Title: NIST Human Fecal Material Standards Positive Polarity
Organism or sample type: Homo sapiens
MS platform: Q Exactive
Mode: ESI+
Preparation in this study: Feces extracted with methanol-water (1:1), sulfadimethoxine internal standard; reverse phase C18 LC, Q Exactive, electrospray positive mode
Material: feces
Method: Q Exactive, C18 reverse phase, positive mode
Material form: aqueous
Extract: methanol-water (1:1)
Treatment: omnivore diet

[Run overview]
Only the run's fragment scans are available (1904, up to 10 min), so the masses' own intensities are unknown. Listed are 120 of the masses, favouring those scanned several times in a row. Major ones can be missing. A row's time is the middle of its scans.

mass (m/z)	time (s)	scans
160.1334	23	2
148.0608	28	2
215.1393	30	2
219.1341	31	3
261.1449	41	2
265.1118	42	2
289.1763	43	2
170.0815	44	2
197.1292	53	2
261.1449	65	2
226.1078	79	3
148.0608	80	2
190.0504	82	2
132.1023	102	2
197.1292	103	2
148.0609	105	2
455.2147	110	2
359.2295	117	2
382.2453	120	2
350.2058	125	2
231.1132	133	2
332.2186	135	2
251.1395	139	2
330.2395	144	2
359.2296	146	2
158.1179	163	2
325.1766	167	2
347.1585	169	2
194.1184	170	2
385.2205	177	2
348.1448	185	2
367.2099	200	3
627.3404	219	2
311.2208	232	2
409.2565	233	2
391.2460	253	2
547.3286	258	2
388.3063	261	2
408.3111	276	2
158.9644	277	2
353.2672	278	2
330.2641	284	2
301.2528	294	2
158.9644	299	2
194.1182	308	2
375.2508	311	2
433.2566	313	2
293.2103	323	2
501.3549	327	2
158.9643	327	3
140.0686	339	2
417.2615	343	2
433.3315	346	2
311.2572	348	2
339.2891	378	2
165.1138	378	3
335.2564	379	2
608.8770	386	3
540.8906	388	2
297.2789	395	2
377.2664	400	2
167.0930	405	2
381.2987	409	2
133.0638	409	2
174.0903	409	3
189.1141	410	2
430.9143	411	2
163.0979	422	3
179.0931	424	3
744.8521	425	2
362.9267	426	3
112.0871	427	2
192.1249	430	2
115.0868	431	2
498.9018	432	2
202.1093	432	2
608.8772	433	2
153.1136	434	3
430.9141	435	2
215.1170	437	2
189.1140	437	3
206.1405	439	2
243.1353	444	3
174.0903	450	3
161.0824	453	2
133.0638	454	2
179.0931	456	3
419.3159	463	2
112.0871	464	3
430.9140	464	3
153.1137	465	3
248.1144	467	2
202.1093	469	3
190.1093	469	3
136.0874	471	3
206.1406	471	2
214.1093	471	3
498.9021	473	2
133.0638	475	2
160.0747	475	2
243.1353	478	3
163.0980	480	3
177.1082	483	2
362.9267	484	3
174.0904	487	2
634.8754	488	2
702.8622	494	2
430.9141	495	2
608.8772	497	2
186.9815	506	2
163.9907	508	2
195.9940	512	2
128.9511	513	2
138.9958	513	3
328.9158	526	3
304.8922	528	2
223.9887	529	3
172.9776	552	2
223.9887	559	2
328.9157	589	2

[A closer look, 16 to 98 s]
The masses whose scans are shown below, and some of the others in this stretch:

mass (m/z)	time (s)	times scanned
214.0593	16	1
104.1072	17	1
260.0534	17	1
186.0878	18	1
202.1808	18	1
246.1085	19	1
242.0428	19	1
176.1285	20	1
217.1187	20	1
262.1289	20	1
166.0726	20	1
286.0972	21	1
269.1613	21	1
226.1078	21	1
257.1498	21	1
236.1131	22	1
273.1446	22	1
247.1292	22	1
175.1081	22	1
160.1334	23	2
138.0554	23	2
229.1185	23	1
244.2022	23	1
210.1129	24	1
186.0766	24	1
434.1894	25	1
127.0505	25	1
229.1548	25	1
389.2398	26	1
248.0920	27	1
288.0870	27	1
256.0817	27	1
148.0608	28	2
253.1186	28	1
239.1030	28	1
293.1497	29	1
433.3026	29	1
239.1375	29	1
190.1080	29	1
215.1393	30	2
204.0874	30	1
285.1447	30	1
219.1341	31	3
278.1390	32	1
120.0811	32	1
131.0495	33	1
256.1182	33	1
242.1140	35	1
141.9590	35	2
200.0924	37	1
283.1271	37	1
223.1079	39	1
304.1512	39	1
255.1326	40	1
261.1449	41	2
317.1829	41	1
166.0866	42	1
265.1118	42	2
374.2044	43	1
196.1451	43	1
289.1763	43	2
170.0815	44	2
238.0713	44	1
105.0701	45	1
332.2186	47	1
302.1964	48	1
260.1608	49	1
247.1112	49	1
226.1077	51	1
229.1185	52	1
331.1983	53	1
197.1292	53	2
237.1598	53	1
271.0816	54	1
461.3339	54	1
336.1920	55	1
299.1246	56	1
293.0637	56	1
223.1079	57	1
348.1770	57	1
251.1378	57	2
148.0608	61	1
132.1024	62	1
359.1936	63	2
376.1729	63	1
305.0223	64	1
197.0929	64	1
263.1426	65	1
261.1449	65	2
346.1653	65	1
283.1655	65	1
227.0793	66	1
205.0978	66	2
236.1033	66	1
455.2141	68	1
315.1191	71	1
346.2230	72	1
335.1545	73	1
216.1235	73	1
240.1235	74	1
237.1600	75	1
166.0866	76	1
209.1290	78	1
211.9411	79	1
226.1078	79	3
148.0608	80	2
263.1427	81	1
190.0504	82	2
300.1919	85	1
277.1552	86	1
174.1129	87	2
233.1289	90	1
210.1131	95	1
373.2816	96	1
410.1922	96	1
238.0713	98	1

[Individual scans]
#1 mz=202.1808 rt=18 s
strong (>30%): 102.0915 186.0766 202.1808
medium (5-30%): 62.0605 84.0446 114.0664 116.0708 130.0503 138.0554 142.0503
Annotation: Tentatively 4-Hydroxy-1-(2-hydroxyethyl)-2,2,6,6-tetramethylpiperidine, CC1(C)CC(O)CC(C)(C)N1CCO or a related isomer (C11H23NO2, [M+H]+).

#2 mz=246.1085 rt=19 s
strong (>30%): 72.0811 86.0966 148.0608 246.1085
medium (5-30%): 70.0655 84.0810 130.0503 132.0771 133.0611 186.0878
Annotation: The ion is C9H16N3O5+. (p = 0.96).
Assigned peaks:
70.0655 = C4H8N+
72.0811 = C4H10N+
84.0810 = C5H10N+
86.0966 = C5H12N+
130.0503 = C5H8NO3+
132.0771 = C4H10N3O2+
133.0611 = C4H9N2O3+
148.0608 = C5H10NO4+ loss of C4H6N2O
186.0878 = C7H12N3O3+ loss of C2H4O2
246.1085 = C9H16N3O5+ (precursor)

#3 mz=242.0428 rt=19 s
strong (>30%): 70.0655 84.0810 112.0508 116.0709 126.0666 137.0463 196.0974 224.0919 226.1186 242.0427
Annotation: Tentative composition C8H13KNO5+. This ion alone may not settle the call.

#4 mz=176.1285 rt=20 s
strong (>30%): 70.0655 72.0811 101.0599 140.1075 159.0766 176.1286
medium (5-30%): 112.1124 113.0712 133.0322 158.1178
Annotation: Ion C8H18NO3+, likely [M+H]+ of C8H17NO3; structure open. (p = 0.98).
Assigned peaks:
70.0655 = C4H8N+
72.0811 = C4H10N+
101.0599 = C5H9O2+ loss of C3H9NO
112.1124 = C7H14N+ loss of CH2O2 + H2O
140.1075 = C8H14NO+ loss of 2 H2O
158.1178 = C8H16NO2+ loss of H2O
176.1286 = C8H18NO3+ (precursor)
Candidates for C8H17NO3 [M+H]+, with the chance of each:
5-(2-hydroxypropylamino)pentanoic acid, CC(O)CNCCCCC(=O)O, p=0.33
5-(1-hydroxypropan-2-ylamino)pentanoic acid, CC(CO)NCCCCC(=O)O, p=0.06
something else, p=0.61

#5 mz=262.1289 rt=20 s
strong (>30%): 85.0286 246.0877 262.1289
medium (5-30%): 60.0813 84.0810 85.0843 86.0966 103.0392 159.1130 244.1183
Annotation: acylcarnitine; CAR 4:1;O2; C11H19NO6; [M+H]+.
Assigned peaks:
60.0813 = C3H10N+
84.0810 = C5H10N+
85.0286 = C4H5O2+
86.0966 = C5H12N+
103.0392 = C4H7O3+
244.1183 = C11H18NO5+ loss of H2O
262.1289 = C11H20NO6+ (precursor)

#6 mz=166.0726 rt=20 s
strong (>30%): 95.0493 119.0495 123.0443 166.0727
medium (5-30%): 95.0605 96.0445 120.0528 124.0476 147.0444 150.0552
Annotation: Tentative composition C6H8N5O+.

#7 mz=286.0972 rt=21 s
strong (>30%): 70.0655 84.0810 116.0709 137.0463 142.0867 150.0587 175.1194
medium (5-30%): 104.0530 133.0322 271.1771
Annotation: Low-mass fragments fit 142.0867 C7H12NO2+, 137.0463 C5H5N4O+, 116.0709 C5H10NO2+, 84.0810 C5H10N+, 70.0655 C4H8N+. Tentative formulas, best first: C10H16N5O3S+ 0.43. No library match.

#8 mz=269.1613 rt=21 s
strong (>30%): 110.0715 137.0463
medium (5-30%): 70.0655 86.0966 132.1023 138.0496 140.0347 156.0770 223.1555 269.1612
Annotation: Ion C12H21N4O3+, likely [M+H]+ of C12H20N4O3; structure open. (p = 0.97). Likely class: Carboxylic acids and derivatives.
Assigned peaks:
70.0655 = C4H8N+
86.0966 = C5H12N+
110.0715 = C5H8N3+
132.1023 = C6H14NO2+
137.0463 = C5H5N4O+
140.0347 = C6H6NO3+
156.0770 = C6H10N3O2+
223.1555 = C11H19N4O+ loss of CH2O2
269.1612 = C12H21N4O3+ (precursor)
Candidates for C12H20N4O3 [M+H]+, with the chance of each:
Histidinyl-Isoleucine, CCC(C)C(NC(=O)C(N)Cc1c[nH]cn1)C(=O)O, p=0.12
Histidinyl-Leucine, CC(C)CC(NC(=O)C(N)Cc1c[nH]cn1)C(=O)O, p=0.10
something else, p=0.78

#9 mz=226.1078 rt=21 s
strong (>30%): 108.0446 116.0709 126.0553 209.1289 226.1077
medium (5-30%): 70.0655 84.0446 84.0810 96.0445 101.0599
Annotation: Elutes with scan 5, and together they fit one molecule, C11H19NO6, as [M+H]+ there and [M+H-2H2O]+ here. That would make the ion C11H16NO4+.
Assigned peaks:
70.0655 = C4H8N+
84.0446 = C4H6NO+
84.0810 = C5H10N+
96.0445 = C5H6NO+
101.0599 = C5H9O2+
108.0446 = C6H6NO+
116.0709 = C5H10NO2+
126.0553 = C6H8NO2+
226.1077 = C11H16NO4+ (precursor)

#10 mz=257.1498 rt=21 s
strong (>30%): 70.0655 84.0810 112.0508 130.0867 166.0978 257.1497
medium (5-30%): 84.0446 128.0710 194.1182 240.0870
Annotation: Ion C12H21N2O4+, likely [M+H]+ of C12H20N2O4; structure open. (p = 0.87).
Assigned peaks:
70.0655 = C4H8N+
84.0446 = C4H6NO+
84.0810 = C5H10N+
128.0710 = C6H10NO2+
130.0867 = C6H12NO2+
194.1182 = C11H16NO2+ loss of CH5NO2
257.1497 = C12H21N2O4+ (precursor)
Candidates for C12H20N2O4 [M+H]+, with the chance of each:
2-amino-6-(3-prop-2-ynoxypropanoylamino)hexanoic acid, C#CCOCCC(=O)NCCCCC(N)C(=O)O, p=0.23
NC(CCCCNC(=O)C1CCC(=O)C1)C(=O)O, p=0.05
something else, p=0.72

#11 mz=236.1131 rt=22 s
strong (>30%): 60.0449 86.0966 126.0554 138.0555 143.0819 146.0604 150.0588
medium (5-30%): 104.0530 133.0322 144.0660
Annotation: The ion is C9H18NO6+. (p = 1.00). Likely class: Organooxygen compounds.
Assigned peaks:
60.0449 = C2H6NO+
86.0966 = C5H12N+
126.0554 = C6H8NO2+
138.0555 = C7H8NO2+
144.0660 = C6H10NO3+ loss of C3H8O3
146.0604 = C9H8NO+

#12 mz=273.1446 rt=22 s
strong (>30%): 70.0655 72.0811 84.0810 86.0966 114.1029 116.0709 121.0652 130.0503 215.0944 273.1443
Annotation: Ion C12H21N2O5+, likely [M+H]+ of C12H20N2O5; structure open. This scan alone may not settle the call. (p = 0.71).
Assigned peaks:
70.0655 = C4H8N+
72.0811 = C4H10N+
84.0810 = C5H10N+
86.0966 = C5H12N+
116.0709 = C5H10NO2+
121.0652 = C8H9O+
130.0503 = C5H8NO3+
273.1443 = C12H21N2O5+ (precursor)

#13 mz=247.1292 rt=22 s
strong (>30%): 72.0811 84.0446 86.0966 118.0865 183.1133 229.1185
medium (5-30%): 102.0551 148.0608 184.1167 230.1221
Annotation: Tentatively H-glu-val-oh, CC(C)C(NC(=O)C(N)CCC(=O)O)C(=O)O or a related isomer (C10H18N2O5, [M+H]+). (p = 0.65). Likely class: Carboxylic acids and derivatives.
Assigned peaks:
72.0811 = C4H10N+
84.0446 = C4H6NO+
86.0966 = C5H12N+
102.0551 = C4H8NO2+
118.0865 = C5H12NO2+
148.0608 = C5H10NO4+ loss of C5H9NO
183.1133 = C9H15N2O2+ loss of CH2O2 + H2O
229.1185 = C10H17N2O4+ loss of H2O

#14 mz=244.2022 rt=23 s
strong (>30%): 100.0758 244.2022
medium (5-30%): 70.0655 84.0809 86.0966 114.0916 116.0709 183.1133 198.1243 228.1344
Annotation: Tentative composition C12H26N3O2+. (p = 0.74).
Assigned peaks:
70.0655 = C4H8N+
84.0809 = C5H10N+
86.0966 = C5H12N+
100.0758 = C5H10NO+
114.0916 = C6H12NO+
116.0709 = C5H10NO2+
244.2022 = C12H26N3O2+ (precursor)

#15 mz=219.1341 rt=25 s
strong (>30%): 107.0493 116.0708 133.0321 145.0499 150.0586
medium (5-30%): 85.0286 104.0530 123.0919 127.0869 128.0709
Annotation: Precursor loses C3H9NO2 to 128.0709. Low-mass fragments fit 145.0499 C6H9O4+, 128.0709 C6H10NO2+, 127.0869 C6H11N2O+, 116.0708 C5H10NO2+, 85.0286 C4H5O2+. No formula scored well. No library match.

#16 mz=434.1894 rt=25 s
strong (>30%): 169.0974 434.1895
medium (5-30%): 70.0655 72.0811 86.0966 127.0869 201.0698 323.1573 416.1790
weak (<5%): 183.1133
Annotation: Ion C17H32N5O4S2+, likely [M+H]+ of C17H31N5O4S2; structure open. (p = 0.86).
Assigned peaks:
70.0655 = C4H8N+
72.0811 = C4H10N+
86.0966 = C5H12N+
127.0869 = C6H11N2O+
169.0974 = C8H13N2O2+
183.1133 = C9H15N2O2+
323.1573 = C12H27N4O2S2+
416.1790 = C17H30N5O3S2+ loss of H2O
434.1895 = C17H32N5O4S2+ (precursor)

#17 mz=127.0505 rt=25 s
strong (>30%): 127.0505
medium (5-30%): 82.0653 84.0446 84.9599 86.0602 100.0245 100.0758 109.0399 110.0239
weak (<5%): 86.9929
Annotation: [M+H]+ of C5H6N2O2; best candidate, uncertain: Thymine, Cc1cnc(O)nc1O.

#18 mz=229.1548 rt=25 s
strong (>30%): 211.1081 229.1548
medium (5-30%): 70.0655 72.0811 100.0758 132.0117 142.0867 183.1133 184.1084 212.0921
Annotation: Ion C11H21N2O3+, likely [M+H]+ of C11H20N2O3; structure open. This scan alone may not settle the call. (p = 0.73).
Assigned peaks:
70.0655 = C4H8N+
72.0811 = C4H10N+
100.0758 = C5H10NO+
142.0867 = C7H12NO2+ loss of C4H9NO
183.1133 = C9H15N2O2+ loss of C2H6O
229.1548 = C11H21N2O3+ (precursor)

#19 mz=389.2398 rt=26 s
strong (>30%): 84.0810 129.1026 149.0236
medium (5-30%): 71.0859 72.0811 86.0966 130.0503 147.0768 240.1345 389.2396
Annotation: Tentatively Lys-Glu-Ile, CCC(C)C(NC(=O)C(CCC(=O)O)NC(=O)C(N)CCCCN)C(=O)O or a related isomer (C17H32N4O6, [M+H]+). (p = 0.52). Likely class: Polypeptides.
Assigned peaks:
71.0859 = C5H11+
72.0811 = C4H10N+
84.0810 = C5H10N+
86.0966 = C5H12N+
129.1026 = C6H13N2O+
130.0503 = C5H8NO3+
147.0768 = C5H11N2O3+
149.0236 = C8H5O3+
240.1345 = C11H18N3O3+
389.2396 = C17H33N4O6+ (precursor)

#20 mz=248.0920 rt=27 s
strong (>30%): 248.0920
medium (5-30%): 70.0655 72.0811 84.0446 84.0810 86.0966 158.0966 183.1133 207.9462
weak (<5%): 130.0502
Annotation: Tentative composition C13H14NO4+.

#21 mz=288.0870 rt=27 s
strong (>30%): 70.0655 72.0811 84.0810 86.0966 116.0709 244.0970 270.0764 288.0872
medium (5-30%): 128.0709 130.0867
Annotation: Ion C15H14NO5+, likely [M+H]+ of C15H13NO5; structure open.

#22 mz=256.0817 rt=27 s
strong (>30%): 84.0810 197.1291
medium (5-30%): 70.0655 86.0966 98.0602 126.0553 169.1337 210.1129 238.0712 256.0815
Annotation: Tentative composition C11H14NO6+.

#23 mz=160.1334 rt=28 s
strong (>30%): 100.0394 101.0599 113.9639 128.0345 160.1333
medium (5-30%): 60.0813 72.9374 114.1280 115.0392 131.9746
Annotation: Tentative composition C8H18NO2+. Much of the strong signal is not assigned to this ion.

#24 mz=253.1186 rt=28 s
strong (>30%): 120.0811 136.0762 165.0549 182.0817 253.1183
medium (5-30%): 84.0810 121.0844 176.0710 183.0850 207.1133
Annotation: Tentatively H-Beta-Ala-Tyr-OH, NCCC(=O)NC(Cc1ccc(O)cc1)C(=O)O or a related isomer (C12H16N2O4, [M+H]+). (p = 0.51). Likely class: Carboxylic acids and derivatives.
Assigned peaks:
84.0810 = C5H10N+
120.0811 = C8H10N+
136.0762 = C8H10NO+
165.0549 = C9H9O3+ loss of C3H8N2O
176.0710 = C10H10NO2+ loss of C2H7NO2
182.0817 = C9H12NO3+ loss of C3H5NO
207.1133 = C11H15N2O2+ loss of CH2O2
253.1183 = C12H17N2O4+ (precursor)

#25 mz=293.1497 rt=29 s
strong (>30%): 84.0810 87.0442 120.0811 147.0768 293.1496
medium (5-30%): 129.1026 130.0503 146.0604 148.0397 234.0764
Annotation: Tentative composition C15H21N2O4+. (p = 0.87).
Assigned peaks:
84.0810 = C5H10N+
87.0442 = C4H7O2+
120.0811 = C8H10N+
129.1026 = C6H13N2O+
130.0503 = C5H8NO3+
146.0604 = C9H8NO+
147.0768 = C5H11N2O3+
148.0397 = C8H6NO2+
234.0764 = C12H12NO4+ loss of C3H9N
293.1496 = C15H21N2O4+ (precursor)

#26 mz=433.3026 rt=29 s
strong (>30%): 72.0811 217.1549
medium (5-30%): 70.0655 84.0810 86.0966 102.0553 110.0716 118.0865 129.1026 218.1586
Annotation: The ion is C20H41N4O6+. (p = 1.00). Likely class: Carboxylic acids and derivatives.
Assigned peaks:
70.0655 = C4H8N+
72.0811 = C4H10N+
84.0810 = C5H10N+
86.0966 = C5H12N+
102.0553 = C4H8NO2+
110.0716 = C5H8N3+
118.0865 = C5H12NO2+
129.1026 = C6H13N2O+
217.1549 = C10H21N2O3+

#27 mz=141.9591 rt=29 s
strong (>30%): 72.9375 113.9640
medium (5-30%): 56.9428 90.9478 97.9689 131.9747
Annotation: Likely inorganic or metal-containing ion. (p = 0.80)

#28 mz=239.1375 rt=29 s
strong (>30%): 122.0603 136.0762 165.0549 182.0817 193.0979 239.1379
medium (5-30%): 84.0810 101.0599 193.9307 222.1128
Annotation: Tentative composition C10H20N2NaO3+. This scan alone may not settle the call. (p = 0.76).
Assigned peaks:
84.0810 = C5H10N+
101.0599 = C5H9O2+
122.0603 = C7H8NO+
136.0762 = C8H10NO+
239.1379 = C10H20N2NaO3+ (precursor)

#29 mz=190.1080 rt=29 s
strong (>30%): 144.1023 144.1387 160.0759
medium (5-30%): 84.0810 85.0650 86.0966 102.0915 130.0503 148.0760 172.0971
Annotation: The ion is C8H16NO4+. (p = 0.98). Likely class: Carboxylic acids and derivatives.
Assigned peaks:
84.0810 = C5H10N+
85.0650 = C5H9O+
86.0966 = C5H12N+
102.0915 = C5H12NO+ loss of C3H4O3
130.0503 = C5H8NO3+ loss of C3H8O
144.1023 = C7H14NO2+ loss of CH2O2
172.0971 = C8H14NO3+ loss of H2O

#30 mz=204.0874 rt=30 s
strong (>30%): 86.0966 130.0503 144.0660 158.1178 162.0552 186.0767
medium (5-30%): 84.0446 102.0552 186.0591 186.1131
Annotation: Ion C8H14NO5+, likely [M+H]+ of C8H13NO5; structure open. This scan alone may not settle the call. (p = 0.90).
Assigned peaks:
84.0446 = C4H6NO+
86.0966 = C5H12N+
102.0552 = C4H8NO2+
130.0503 = C5H8NO3+ loss of C3H6O2
144.0660 = C6H10NO3+ loss of C2H4O2
186.0767 = C8H12NO4+ loss of H2O

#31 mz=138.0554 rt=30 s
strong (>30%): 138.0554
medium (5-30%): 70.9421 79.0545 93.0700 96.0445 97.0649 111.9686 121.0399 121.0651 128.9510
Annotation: Tentative composition C7H8NO2+.

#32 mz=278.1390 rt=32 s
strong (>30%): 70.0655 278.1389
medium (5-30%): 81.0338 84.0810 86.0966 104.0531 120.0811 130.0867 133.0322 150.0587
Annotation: Tentative composition C15H20NO4+. This ion alone may not settle the call. (p = 0.63).
Assigned peaks:
70.0655 = C4H8N+
81.0338 = C5H5O+
84.0810 = C5H10N+
86.0966 = C5H12N+
120.0811 = C8H10N+
130.0867 = C6H12NO2+
278.1389 = C15H20NO4+ (precursor)

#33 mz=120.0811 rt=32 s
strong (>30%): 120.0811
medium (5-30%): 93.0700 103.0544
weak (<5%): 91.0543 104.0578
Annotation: The ion is C8H10N+. (p = 1.00).
Assigned peaks:
91.0543 = C7H7+ loss of CH3N
93.0700 = C7H9+ loss of HCN
103.0544 = C8H7+ loss of NH3
120.0811 = C8H10N+ (precursor)

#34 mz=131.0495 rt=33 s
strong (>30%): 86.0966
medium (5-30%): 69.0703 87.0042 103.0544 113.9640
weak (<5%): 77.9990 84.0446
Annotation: Precursor loses CO to 103.0544. Low-mass fragments fit 103.0544 C8H7+, 69.0703 C5H9+. No formula scored well. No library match.

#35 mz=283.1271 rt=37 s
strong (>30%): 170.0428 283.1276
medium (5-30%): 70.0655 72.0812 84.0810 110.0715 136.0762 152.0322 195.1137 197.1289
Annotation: Ion C11H20N2NaO5+, likely [M+Na]+ of C11H20N2O5; structure open. (p = 0.92).
Assigned peaks:
70.0655 = C4H8N+
72.0812 = C4H10N+
84.0810 = C5H10N+
136.0762 = C8H10NO+
152.0322 = C5H7NNaO3+
170.0428 = C5H9NNaO4+
195.1137 = C10H15N2O2+
197.1289 = C10H17N2O2+ loss of CH3NaO3
283.1276 = C11H20N2NaO5+ (precursor)

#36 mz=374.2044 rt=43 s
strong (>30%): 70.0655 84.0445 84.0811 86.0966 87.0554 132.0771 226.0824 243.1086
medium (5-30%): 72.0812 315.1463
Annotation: Ion C15H28N5O6+, likely [M+H]+ of C15H27N5O6; structure open. (p = 0.95). Likely class: Polypeptides.
Assigned peaks:
70.0655 = C4H8N+
72.0812 = C4H10N+
84.0445 = C4H6NO+
84.0811 = C5H10N+
86.0966 = C5H12N+
87.0554 = C3H7N2O+
132.0771 = C4H10N3O2+
226.0824 = C9H12N3O4+
243.1086 = C9H15N4O4+
Candidates for C15H27N5O6 [M+H]+, with the chance of each:
Asn-Gln-Ile, CCC(C)C(NC(=O)C(CCC(N)=O)NC(=O)C(N)CC(N)=O)C(=O)O, p=0.08
Asn-Gln-Leu, CC(C)CC(NC(=O)C(CCC(N)=O)NC(=O)C(N)CC(N)=O)C(=O)O, p=0.07
something else, p=0.85

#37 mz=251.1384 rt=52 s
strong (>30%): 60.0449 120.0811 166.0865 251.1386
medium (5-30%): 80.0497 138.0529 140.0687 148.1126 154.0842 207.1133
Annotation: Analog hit: Ser-phe | NC(CO)C(=O)NC(Cc1ccccc1)C(=O)O | [M+H]+ | delta -1.9793 | +CH2 -O. That gives C13H18N2O3 ([M+H]+). The formula is firmer than the structure.
Assigned peaks:
60.0449 = C2H6NO+
120.0811 = C8H10N+
148.1126 = C10H14N+
166.0865 = C9H12NO2+ loss of C4H7NO
207.1133 = C11H15N2O2+ loss of C2H4O
251.1386 = C13H19N2O3+ (precursor)

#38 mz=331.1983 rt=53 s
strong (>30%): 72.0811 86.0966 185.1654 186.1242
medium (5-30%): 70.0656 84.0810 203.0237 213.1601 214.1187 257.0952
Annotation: Ion C14H27N4O5+, likely [M+H]+ of C14H26N4O5; structure open. (p = 0.94).
Assigned peaks:
70.0656 = C4H8N+
72.0811 = C4H10N+
84.0810 = C5H10N+
86.0966 = C5H12N+
185.1654 = C10H21N2O+
186.1242 = C8H16N3O2+
213.1601 = C11H21N2O2+
214.1187 = C9H16N3O3+

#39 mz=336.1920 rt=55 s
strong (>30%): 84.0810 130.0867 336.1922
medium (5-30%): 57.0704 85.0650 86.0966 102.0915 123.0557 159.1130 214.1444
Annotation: Ion C17H26N3O4+, likely [M+H]+ of C17H25N3O4; structure open. (p = 0.72).
Assigned peaks:
57.0704 = C4H9+
84.0810 = C5H10N+
85.0650 = C5H9O+
86.0966 = C5H12N+
102.0915 = C5H12NO+
123.0557 = C6H7N2O+
130.0867 = C6H12NO2+
159.1130 = C7H15N2O2+
214.1444 = C11H20NO3+
336.1922 = C17H26N3O4+ (precursor)

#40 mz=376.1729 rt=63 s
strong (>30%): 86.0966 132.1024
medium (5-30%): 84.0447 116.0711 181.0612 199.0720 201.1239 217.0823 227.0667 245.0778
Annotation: Tentatively Glu-Asp-Ile, CCC(C)C(NC(=O)C(CC(=O)O)NC(=O)C(N)CCC(=O)O)C(=O)O or a related isomer (C15H25N3O8, [M+H]+). (p = 0.51). Likely class: Polypeptides.
Assigned peaks:
84.0447 = C4H6NO+
86.0966 = C5H12N+
116.0711 = C5H10NO2+
132.1024 = C6H14NO2+
181.0612 = C8H9N2O3+
199.0720 = C8H11N2O4+
201.1239 = C9H17N2O3+
217.0823 = C8H13N2O5+
227.0667 = C9H11N2O5+
245.0778 = C9H13N2O6+
Candidates for C15H25N3O8 [M+H]+, with the chance of each:
Glu-Asp-Ile, CCC(C)C(NC(=O)C(CC(=O)O)NC(=O)C(N)CCC(=O)O)C(=O)O, p=0.28
Glu-Asp-Leu, CC(C)CC(NC(=O)C(CC(=O)O)NC(=O)C(N)CCC(=O)O)C(=O)O, p=0.05
something else, p=0.67

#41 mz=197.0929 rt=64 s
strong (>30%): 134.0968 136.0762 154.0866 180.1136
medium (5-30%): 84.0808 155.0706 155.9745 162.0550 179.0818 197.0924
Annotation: The ion is C9H13N2O3+. (p = 0.93).
Assigned peaks:
84.0808 = C5H10N+
136.0762 = C8H10NO+ loss of CH3NO2
154.0866 = C8H12NO2+ loss of HNCO
155.0706 = C8H11O3+ loss of CH2N2
162.0550 = C9H8NO2+ loss of H2O + NH3
179.0818 = C9H11N2O2+ loss of H2O
197.0924 = C9H13N2O3+ (precursor)

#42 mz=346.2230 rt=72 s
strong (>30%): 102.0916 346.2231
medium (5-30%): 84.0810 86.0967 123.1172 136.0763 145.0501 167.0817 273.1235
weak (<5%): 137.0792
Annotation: Ion C17H32NO6+, likely [M+H]+ of C17H31NO6; structure open. (p = 0.94).
Assigned peaks:
84.0810 = C5H10N+
86.0967 = C5H12N+
102.0916 = C5H12NO+
123.1172 = C9H15+
136.0763 = C8H10NO+
145.0501 = C6H9O4+
346.2231 = C17H32NO6+ (precursor)
Candidates for C17H31NO6 [M+H]+, with the chance of each:
CC1(C)CC(OC(=O)CCC(=O)OCCO)CC(C)(C)N1CCO (in silico), p=0.16
CC1(C)CC(OCCOC(=O)CCC(=O)O)CC(C)(C)N1CCO (in silico), p=0.05
something else, p=0.79

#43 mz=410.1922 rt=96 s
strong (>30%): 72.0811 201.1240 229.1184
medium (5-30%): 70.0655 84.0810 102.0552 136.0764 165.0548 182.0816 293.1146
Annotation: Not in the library, but it fragments like Glu-Val-Phe (CC(C)C(N=C(O)C(N)CCC(=O)O)C(O)=NC(Cc1ccccc1)C(=O)O) offset by +15.9949 = +O. So [M+H]+ of C19H27N3O7. The formula is firmer than the structure.
Assigned peaks:
72.0811 = C4H10N+
102.0552 = C4H8NO2+
136.0764 = C8H10NO+
165.0548 = C9H9O3+
182.0816 = C9H12NO3+
201.1240 = C9H17N2O3+
229.1184 = C10H17N2O4+

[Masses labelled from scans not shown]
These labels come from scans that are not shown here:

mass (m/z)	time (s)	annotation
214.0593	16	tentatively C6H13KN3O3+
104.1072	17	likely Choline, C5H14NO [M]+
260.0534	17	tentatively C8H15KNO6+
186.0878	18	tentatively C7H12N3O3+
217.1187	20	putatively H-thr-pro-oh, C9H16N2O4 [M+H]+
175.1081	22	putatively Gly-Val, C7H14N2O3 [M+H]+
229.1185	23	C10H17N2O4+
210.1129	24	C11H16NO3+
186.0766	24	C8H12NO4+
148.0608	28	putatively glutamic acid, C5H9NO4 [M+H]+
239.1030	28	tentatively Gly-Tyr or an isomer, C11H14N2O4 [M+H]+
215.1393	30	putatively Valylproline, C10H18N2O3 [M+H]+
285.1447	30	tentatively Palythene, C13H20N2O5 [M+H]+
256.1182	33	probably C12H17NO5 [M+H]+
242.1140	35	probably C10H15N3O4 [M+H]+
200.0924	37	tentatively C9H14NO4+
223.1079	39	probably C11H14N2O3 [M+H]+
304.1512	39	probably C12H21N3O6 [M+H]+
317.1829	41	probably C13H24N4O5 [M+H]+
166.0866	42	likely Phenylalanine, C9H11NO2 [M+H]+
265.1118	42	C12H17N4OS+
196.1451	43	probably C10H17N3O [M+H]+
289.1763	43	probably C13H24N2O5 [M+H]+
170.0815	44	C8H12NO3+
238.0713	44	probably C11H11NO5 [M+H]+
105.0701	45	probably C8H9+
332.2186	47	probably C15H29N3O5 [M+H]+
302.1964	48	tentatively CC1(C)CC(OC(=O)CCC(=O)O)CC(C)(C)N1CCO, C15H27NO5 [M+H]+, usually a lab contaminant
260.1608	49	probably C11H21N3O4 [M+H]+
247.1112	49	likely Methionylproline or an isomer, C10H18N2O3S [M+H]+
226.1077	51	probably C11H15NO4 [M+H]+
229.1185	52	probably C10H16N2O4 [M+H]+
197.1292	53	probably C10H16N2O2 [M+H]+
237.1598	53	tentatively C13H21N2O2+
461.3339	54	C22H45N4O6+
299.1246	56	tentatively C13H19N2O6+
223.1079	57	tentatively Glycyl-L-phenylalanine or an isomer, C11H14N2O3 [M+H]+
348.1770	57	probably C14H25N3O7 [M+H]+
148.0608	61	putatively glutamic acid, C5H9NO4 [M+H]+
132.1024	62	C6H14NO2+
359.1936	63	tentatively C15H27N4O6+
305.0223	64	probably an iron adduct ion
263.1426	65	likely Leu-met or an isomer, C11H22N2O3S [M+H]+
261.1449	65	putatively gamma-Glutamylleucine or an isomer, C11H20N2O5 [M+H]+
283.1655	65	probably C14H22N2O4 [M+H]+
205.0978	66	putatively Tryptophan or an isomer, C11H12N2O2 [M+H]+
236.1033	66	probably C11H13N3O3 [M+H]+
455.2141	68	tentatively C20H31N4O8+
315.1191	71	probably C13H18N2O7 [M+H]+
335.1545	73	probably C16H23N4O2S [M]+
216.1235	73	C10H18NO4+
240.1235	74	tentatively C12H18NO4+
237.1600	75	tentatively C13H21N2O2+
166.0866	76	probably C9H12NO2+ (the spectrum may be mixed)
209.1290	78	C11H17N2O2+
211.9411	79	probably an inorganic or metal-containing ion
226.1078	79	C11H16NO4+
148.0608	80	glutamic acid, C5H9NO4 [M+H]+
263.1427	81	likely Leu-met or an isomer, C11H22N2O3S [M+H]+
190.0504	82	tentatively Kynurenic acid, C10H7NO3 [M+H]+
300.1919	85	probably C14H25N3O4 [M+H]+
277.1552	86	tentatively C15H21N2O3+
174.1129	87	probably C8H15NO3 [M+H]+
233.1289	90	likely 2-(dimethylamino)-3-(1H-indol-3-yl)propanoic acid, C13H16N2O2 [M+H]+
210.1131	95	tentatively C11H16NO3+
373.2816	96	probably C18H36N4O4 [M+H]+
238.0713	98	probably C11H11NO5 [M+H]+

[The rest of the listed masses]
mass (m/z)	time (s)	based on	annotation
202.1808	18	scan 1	tentatively 4-Hydroxy-1-(2-hydroxyethyl)-2,2,6,6-tetramethylpiperidine or an isomer, C11H23NO2 [M+H]+, usually a lab contaminant
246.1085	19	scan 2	C9H16N3O5+
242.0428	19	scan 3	tentatively C8H13KNO5+
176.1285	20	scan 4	probably C8H17NO3 [M+H]+
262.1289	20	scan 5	CAR 4:1;O2, C11H19NO6 [M+H]+
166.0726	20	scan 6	tentatively C6H8N5O+
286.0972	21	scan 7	unknown
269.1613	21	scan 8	probably C12H20N4O3 [M+H]+
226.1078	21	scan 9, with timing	probably [M+H-2H2O]+ of the molecule that gives 262.1289 (CAR 4:1;O2)
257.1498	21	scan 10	probably C12H20N2O4 [M+H]+
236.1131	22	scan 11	C9H18NO6+
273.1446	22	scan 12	probably C12H20N2O5 [M+H]+
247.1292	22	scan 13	tentatively H-glu-val-oh or an isomer, C10H18N2O5 [M+H]+
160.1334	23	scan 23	tentatively C8H18NO2+ (the spectrum may be mixed)
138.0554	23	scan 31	tentatively C7H8NO2+
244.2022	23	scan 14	tentatively C12H26N3O2+
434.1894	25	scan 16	probably C17H31N5O4S2 [M+H]+
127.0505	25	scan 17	tentatively Thymine, C5H6N2O2 [M+H]+
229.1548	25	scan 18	probably C11H20N2O3 [M+H]+
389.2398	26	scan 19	tentatively Lys-Glu-Ile or an isomer, C17H32N4O6 [M+H]+
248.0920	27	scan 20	tentatively C13H14NO4+
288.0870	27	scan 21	probably C15H13NO5 [M+H]+
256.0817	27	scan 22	tentatively C11H14NO6+
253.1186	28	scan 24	tentatively H-Beta-Ala-Tyr-OH or an isomer, C12H16N2O4 [M+H]+
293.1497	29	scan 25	tentatively C15H21N2O4+
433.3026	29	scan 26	C20H41N4O6+
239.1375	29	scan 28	tentatively C10H20N2NaO3+
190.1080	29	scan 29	C8H16NO4+
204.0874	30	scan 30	probably C8H13NO5 [M+H]+
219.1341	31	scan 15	unknown
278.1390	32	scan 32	tentatively C15H20NO4+
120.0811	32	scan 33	C8H10N+
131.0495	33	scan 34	unknown
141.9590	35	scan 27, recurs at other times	probably an inorganic or metal-containing ion (perhaps background, or a peak's tail)
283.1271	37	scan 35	probably C11H20N2O5 [M+Na]+
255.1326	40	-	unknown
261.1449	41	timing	probably [M+H]+ of the molecule that gives 283.1271 (C11H20N2O5)
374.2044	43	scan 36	probably C15H27N5O6 [M+H]+
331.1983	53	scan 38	probably C14H26N4O5 [M+H]+
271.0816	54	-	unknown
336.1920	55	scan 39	probably C17H25N3O4 [M+H]+
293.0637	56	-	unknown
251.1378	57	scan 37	probably C13H18N2O3 [M+H]+
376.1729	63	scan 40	tentatively Glu-Asp-Ile or an isomer, C15H25N3O8 [M+H]+
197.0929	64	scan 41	C9H13N2O3+
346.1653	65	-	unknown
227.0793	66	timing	probably [M+Na]+ of the molecule that gives 205.0978 (putatively Tryptophan or an isomer)
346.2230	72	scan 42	probably C17H31NO6 [M+H]+
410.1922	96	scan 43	probably C19H27N3O7 [M+H]+

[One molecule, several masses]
- At 20 s, 2 masses probably come from one molecule, CAR 4:1;O2 (C11H19NO6): 262.1289 [M+H]+ and 226.1078 [M+H-2H2O]+.
- At 37 s, 2 masses probably come from one molecule, C11H20N2O5: 283.1271 [M+Na]+ and 261.1449 [M+H]+.
- At 66 s, 2 masses probably come from one molecule, putatively Tryptophan or an isomer (C11H12N2O2): 205.0978 [M+H]+ and 227.0793 [M+Na]+.